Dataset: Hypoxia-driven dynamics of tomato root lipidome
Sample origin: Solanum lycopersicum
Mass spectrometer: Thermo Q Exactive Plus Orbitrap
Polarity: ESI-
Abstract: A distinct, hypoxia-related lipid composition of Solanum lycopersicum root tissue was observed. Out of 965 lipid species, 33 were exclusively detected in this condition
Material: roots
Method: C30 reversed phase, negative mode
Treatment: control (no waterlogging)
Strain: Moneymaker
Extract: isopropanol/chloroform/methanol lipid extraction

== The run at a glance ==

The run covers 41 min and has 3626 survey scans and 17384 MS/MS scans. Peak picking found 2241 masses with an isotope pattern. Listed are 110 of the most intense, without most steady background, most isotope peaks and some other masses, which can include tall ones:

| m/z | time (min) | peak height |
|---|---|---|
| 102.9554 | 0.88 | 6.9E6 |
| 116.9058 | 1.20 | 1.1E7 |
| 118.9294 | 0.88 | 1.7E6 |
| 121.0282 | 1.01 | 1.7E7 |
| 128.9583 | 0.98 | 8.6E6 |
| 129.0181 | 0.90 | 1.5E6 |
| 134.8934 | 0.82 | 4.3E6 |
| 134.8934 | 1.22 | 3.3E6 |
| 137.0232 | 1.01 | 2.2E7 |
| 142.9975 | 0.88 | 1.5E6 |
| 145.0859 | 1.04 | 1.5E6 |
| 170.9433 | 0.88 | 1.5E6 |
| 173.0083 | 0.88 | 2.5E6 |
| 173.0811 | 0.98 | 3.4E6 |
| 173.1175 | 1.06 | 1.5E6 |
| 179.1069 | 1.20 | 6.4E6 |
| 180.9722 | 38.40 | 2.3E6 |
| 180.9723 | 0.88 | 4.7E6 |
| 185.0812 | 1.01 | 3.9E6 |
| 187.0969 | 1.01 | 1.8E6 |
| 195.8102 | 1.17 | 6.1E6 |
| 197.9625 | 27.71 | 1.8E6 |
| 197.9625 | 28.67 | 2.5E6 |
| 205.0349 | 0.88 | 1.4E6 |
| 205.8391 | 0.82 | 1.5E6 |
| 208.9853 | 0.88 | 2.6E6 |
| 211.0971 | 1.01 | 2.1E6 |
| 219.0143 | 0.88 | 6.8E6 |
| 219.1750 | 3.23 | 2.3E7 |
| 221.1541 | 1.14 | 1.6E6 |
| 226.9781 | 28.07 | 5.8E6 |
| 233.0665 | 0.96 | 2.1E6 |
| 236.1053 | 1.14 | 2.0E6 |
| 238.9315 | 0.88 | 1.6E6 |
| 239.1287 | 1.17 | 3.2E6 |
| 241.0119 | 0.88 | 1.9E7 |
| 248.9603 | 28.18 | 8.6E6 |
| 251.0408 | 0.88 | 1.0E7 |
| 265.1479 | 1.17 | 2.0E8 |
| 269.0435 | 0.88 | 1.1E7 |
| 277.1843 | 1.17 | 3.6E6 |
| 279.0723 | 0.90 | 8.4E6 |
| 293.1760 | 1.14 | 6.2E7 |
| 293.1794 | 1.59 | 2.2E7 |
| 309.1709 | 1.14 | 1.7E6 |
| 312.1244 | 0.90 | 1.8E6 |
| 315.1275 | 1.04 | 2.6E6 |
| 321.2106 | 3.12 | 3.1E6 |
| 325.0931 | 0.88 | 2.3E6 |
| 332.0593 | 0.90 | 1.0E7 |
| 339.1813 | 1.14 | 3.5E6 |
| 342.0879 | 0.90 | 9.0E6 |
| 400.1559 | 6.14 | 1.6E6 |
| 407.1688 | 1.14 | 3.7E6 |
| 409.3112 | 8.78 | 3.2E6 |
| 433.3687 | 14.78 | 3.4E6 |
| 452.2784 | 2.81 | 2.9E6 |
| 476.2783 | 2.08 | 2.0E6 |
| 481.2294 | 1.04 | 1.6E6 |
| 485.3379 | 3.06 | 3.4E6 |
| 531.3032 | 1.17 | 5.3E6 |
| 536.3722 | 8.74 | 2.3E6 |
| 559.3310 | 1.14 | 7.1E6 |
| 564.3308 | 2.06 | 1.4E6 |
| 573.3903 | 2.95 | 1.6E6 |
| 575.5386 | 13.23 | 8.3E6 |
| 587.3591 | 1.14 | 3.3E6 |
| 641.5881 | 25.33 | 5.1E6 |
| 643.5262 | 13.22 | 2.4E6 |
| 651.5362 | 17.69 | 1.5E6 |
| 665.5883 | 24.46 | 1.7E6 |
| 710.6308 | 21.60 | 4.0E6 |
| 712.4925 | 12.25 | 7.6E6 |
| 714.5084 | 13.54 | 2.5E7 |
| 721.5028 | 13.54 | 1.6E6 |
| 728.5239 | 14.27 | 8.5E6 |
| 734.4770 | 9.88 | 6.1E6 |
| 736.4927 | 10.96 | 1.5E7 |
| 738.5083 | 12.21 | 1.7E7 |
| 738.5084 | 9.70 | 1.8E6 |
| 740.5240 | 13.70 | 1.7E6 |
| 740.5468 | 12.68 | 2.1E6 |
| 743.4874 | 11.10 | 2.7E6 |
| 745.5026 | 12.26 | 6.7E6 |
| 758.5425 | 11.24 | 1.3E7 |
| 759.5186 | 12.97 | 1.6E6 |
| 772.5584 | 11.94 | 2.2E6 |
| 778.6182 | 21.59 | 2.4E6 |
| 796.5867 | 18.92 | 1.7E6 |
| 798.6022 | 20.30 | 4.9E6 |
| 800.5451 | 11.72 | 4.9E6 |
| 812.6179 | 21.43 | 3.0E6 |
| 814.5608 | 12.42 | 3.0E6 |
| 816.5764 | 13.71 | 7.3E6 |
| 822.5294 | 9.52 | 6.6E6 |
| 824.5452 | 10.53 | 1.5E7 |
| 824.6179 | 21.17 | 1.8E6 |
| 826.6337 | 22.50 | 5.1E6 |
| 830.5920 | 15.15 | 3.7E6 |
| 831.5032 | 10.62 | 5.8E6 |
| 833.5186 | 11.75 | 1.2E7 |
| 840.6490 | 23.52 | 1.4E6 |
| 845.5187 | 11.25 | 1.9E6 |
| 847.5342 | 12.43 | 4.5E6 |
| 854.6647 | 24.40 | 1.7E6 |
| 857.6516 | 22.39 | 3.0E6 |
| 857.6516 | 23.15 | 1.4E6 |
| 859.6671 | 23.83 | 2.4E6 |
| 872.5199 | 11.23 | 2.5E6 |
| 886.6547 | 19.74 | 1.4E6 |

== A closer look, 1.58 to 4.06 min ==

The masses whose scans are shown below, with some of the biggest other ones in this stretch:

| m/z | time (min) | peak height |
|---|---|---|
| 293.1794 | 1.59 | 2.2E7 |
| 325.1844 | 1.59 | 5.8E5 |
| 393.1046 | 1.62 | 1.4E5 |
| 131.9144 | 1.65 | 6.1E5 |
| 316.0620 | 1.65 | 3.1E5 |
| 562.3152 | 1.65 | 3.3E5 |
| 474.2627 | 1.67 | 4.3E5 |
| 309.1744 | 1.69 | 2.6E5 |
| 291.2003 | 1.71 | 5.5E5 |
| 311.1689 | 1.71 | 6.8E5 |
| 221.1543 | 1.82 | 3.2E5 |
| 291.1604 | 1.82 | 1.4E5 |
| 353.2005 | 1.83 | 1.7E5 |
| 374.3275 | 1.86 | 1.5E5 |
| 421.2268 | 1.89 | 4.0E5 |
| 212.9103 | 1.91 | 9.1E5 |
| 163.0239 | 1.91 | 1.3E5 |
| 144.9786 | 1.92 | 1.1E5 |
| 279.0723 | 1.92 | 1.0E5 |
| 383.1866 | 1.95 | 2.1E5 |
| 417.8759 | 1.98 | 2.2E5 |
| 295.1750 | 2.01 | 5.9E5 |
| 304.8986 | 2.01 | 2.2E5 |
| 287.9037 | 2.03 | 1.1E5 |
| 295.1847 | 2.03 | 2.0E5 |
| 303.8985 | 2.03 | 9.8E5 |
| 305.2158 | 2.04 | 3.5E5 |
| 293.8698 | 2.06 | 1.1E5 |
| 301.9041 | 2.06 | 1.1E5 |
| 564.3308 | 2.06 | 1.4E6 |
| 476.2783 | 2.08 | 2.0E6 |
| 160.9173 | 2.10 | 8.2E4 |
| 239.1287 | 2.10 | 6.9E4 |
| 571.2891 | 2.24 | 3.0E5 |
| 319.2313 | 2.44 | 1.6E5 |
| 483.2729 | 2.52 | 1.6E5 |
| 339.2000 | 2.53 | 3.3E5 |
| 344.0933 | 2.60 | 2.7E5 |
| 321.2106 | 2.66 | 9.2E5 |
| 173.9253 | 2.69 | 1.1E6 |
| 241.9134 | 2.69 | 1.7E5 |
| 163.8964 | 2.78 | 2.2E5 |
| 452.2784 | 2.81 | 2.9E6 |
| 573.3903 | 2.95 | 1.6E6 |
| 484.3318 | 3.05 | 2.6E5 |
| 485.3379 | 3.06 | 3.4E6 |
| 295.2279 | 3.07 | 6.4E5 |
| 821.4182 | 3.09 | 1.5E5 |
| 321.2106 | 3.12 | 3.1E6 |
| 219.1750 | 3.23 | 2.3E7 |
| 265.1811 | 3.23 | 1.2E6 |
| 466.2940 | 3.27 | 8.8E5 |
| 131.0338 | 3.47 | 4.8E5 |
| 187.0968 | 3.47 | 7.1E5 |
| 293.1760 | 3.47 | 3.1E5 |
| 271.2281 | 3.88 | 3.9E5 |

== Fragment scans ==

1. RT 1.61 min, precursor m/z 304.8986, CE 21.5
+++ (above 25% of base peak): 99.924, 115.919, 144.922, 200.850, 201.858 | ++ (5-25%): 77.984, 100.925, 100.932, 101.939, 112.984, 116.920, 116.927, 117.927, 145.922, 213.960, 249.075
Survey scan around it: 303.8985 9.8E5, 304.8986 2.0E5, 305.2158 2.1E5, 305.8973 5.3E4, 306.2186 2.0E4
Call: Likely inorganic or metal-containing ion. Confidence 0.80. The spectrum may be mixed.

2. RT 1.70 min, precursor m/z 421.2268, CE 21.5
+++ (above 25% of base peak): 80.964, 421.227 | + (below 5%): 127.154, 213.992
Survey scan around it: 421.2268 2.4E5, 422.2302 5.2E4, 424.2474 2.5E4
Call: Best ion formula, uncertain: C20H37O7S-.

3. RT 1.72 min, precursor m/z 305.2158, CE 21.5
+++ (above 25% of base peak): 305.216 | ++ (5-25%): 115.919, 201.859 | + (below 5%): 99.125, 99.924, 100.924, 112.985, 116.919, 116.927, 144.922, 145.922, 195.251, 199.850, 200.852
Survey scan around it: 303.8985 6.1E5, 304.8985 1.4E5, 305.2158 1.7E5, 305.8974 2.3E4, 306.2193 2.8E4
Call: Best ion formula, uncertain: C16H33O3S-.

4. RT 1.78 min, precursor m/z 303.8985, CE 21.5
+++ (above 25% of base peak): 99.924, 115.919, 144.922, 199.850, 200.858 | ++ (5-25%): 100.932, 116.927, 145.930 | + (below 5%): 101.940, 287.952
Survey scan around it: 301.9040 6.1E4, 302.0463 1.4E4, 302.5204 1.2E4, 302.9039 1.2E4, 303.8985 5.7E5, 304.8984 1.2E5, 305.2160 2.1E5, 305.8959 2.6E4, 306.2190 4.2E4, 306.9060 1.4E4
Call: Likely inorganic or metal-containing ion. Confidence 0.80.

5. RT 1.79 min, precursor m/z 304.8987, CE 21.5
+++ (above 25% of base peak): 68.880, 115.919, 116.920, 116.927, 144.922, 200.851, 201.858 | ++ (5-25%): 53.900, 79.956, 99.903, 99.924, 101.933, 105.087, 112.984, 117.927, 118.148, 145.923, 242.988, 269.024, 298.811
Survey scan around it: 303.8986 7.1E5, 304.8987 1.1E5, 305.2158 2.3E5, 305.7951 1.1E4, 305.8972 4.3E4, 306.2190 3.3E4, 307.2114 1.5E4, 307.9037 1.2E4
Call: Likely inorganic or metal-containing ion. Confidence 0.80. The spectrum may be mixed.

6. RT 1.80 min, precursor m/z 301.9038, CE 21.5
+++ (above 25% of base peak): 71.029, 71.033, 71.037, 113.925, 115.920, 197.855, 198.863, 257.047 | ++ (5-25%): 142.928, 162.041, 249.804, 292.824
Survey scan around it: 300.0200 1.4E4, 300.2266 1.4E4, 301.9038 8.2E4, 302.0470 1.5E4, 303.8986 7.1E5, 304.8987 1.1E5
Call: Likely inorganic or metal-containing ion. Confidence 0.80.

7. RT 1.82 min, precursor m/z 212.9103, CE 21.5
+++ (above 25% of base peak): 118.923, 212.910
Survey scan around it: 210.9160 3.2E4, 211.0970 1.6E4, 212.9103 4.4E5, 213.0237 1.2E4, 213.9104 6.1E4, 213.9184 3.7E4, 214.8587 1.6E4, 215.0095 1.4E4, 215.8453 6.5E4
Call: Likely inorganic or metal-containing ion. Confidence 0.80.

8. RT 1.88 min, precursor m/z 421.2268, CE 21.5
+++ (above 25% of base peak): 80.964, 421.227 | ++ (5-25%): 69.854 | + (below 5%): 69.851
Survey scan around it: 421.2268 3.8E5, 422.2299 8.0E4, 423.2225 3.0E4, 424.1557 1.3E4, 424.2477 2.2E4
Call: Composition C20H37O7S-; not identified further. A better scan would help confirm this.

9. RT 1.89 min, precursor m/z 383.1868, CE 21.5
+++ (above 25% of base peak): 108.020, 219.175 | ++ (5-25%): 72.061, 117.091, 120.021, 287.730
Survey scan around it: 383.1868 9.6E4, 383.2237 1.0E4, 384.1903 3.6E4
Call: Best ion formula, uncertain: C23H27O5-. Confidence 0.78.
Peak assignments:
120.021 = C7H4O2-•
219.175 = C15H23O-

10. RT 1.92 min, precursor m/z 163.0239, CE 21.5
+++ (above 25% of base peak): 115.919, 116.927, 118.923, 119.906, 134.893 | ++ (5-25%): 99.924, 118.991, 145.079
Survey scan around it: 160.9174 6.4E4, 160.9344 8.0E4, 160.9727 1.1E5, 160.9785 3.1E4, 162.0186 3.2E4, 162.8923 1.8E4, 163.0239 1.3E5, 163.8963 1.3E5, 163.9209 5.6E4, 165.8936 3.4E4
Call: Likely inorganic or metal-containing ion. Confidence 0.80.

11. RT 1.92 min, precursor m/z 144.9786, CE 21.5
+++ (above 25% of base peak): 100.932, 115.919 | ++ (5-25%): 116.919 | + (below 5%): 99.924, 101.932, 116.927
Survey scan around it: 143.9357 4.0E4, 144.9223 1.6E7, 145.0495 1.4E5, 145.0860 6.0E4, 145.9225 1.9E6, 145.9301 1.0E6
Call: Likely inorganic or metal-containing ion. Confidence 0.80. The spectrum may be mixed.

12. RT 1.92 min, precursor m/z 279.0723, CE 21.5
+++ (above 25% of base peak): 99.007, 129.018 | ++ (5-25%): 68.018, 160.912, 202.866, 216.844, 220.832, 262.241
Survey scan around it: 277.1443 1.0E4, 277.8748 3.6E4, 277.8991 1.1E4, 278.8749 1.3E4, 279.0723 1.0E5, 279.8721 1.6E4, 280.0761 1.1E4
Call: Best ion formula, uncertain: C10H15O9-. A better scan would help confirm this.

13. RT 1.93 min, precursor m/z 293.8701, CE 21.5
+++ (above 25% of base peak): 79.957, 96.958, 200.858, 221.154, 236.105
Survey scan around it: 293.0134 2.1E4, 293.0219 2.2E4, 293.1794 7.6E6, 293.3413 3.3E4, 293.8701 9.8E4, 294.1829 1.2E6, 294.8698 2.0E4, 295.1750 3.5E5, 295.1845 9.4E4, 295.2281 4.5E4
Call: Likely inorganic or metal-containing ion. A better scan would help confirm this. Confidence 0.78. The spectrum may be mixed.

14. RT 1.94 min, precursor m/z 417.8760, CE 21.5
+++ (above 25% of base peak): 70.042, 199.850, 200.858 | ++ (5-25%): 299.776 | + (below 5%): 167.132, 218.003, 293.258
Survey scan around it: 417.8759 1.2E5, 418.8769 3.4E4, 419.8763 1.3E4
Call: Likely inorganic or metal-containing ion. A better scan would help confirm this. Confidence 0.78.

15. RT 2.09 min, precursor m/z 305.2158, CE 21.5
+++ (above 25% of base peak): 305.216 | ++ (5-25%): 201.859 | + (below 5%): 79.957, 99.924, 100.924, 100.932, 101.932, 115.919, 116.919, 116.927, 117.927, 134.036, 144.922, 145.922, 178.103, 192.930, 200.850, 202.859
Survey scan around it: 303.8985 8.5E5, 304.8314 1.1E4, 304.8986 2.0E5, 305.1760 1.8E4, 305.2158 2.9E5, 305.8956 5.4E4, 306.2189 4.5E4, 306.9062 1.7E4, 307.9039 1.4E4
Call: Best ion formula, uncertain: C16H33O3S-.

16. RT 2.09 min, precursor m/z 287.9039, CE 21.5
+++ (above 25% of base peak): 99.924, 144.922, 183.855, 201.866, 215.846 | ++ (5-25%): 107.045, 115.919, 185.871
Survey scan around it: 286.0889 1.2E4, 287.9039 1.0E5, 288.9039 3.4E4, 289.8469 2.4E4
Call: Likely inorganic or metal-containing ion. Confidence 0.80.

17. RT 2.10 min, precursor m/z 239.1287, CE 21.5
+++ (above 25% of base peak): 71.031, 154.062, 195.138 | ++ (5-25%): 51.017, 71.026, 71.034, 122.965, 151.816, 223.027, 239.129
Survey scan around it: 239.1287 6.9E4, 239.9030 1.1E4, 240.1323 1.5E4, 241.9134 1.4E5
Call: Composition C13H19O4-; not identified further. A better scan would help confirm this.

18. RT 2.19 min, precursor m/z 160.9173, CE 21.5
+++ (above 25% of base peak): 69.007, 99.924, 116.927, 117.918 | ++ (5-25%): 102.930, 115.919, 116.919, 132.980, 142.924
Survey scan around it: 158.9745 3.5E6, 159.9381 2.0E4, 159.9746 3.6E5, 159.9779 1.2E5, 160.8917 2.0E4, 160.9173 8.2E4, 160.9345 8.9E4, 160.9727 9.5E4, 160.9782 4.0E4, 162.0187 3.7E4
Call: Likely inorganic or metal-containing ion. Confidence 0.80. The spectrum may be mixed.

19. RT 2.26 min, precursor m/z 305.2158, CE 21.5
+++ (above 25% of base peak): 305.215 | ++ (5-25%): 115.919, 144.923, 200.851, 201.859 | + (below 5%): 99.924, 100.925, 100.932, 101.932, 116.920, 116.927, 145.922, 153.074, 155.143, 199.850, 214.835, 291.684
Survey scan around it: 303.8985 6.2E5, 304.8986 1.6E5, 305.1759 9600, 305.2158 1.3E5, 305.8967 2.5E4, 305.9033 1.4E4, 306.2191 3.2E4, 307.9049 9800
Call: Best ion formula, uncertain: C16H33O3S-. The spectrum may be mixed.

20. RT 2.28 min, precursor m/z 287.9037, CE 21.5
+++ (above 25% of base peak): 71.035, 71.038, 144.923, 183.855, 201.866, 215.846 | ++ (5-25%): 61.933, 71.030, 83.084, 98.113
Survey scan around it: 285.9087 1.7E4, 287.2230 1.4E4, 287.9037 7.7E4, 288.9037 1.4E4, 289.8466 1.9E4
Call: Likely inorganic or metal-containing ion. Confidence 0.80.

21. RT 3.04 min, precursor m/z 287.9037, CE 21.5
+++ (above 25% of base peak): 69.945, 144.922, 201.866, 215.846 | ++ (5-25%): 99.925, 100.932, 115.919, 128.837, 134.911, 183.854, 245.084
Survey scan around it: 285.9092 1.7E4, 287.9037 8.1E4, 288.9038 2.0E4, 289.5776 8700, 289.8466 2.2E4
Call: Likely inorganic or metal-containing ion. A better scan would help confirm this. Confidence 0.78.

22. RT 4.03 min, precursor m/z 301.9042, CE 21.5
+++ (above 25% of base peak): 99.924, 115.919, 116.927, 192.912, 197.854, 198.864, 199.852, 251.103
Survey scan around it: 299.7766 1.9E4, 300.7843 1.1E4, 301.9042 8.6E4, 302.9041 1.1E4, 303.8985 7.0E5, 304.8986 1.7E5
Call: Likely inorganic or metal-containing ion. Confidence 0.80.

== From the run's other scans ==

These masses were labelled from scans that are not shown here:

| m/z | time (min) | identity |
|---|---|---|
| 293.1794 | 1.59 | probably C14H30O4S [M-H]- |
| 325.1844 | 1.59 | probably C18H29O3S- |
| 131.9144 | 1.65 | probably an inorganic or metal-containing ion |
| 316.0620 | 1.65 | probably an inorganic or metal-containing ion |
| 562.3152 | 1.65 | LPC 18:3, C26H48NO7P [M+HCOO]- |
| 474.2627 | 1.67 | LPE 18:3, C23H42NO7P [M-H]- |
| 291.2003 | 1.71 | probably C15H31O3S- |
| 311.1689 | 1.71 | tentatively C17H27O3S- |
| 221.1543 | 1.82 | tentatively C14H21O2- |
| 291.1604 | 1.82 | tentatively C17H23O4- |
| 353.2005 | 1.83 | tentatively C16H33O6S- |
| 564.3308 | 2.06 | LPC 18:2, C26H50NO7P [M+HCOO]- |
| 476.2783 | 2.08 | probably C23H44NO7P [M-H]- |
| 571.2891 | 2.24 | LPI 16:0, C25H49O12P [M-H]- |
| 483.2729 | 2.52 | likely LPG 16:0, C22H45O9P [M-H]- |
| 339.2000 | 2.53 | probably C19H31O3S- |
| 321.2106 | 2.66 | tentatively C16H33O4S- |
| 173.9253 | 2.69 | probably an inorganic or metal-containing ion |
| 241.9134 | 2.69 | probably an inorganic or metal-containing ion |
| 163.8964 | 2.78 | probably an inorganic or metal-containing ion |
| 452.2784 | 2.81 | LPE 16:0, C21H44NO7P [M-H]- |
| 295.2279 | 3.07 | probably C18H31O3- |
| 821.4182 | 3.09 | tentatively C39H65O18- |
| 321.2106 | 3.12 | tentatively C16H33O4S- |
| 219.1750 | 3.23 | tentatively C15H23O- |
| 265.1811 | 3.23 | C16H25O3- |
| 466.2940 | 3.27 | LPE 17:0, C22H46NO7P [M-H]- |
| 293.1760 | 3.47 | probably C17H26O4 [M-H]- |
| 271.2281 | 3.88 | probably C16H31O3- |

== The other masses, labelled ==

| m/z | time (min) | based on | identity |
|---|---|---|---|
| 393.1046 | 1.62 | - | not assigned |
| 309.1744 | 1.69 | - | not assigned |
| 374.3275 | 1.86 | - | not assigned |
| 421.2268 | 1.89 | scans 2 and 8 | tentatively C20H37O7S- |
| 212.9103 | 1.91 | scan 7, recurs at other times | probably an inorganic or metal-containing ion (perhaps background, or a peak's tail) |
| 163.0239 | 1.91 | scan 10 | probably an inorganic or metal-containing ion |
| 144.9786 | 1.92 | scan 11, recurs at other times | probably an inorganic or metal-containing ion (perhaps background, or a peak's tail) |
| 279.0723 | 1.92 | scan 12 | tentatively C10H15O9- |
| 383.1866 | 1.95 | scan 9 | tentatively C23H27O5- |
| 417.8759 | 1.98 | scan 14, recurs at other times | probably an inorganic or metal-containing ion (perhaps background, or a peak's tail) |
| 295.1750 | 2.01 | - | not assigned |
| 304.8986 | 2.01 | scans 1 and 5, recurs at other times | probably an inorganic or metal-containing ion (perhaps background, or a peak's tail) |
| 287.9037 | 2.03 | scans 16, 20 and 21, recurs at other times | probably an inorganic or metal-containing ion (perhaps background, or a peak's tail) |
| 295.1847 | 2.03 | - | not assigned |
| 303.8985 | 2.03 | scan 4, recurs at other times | probably an inorganic or metal-containing ion (perhaps background, or a peak's tail) |
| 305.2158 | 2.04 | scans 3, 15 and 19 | tentatively C16H33O3S- |
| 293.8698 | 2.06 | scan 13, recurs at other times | probably an inorganic or metal-containing ion (perhaps background, or a peak's tail) |
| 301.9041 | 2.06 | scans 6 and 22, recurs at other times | probably an inorganic or metal-containing ion (perhaps background, or a peak's tail) |
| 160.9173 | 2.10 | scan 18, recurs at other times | probably an inorganic or metal-containing ion (perhaps background, or a peak's tail) |
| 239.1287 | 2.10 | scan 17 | probably C13H19O4- |
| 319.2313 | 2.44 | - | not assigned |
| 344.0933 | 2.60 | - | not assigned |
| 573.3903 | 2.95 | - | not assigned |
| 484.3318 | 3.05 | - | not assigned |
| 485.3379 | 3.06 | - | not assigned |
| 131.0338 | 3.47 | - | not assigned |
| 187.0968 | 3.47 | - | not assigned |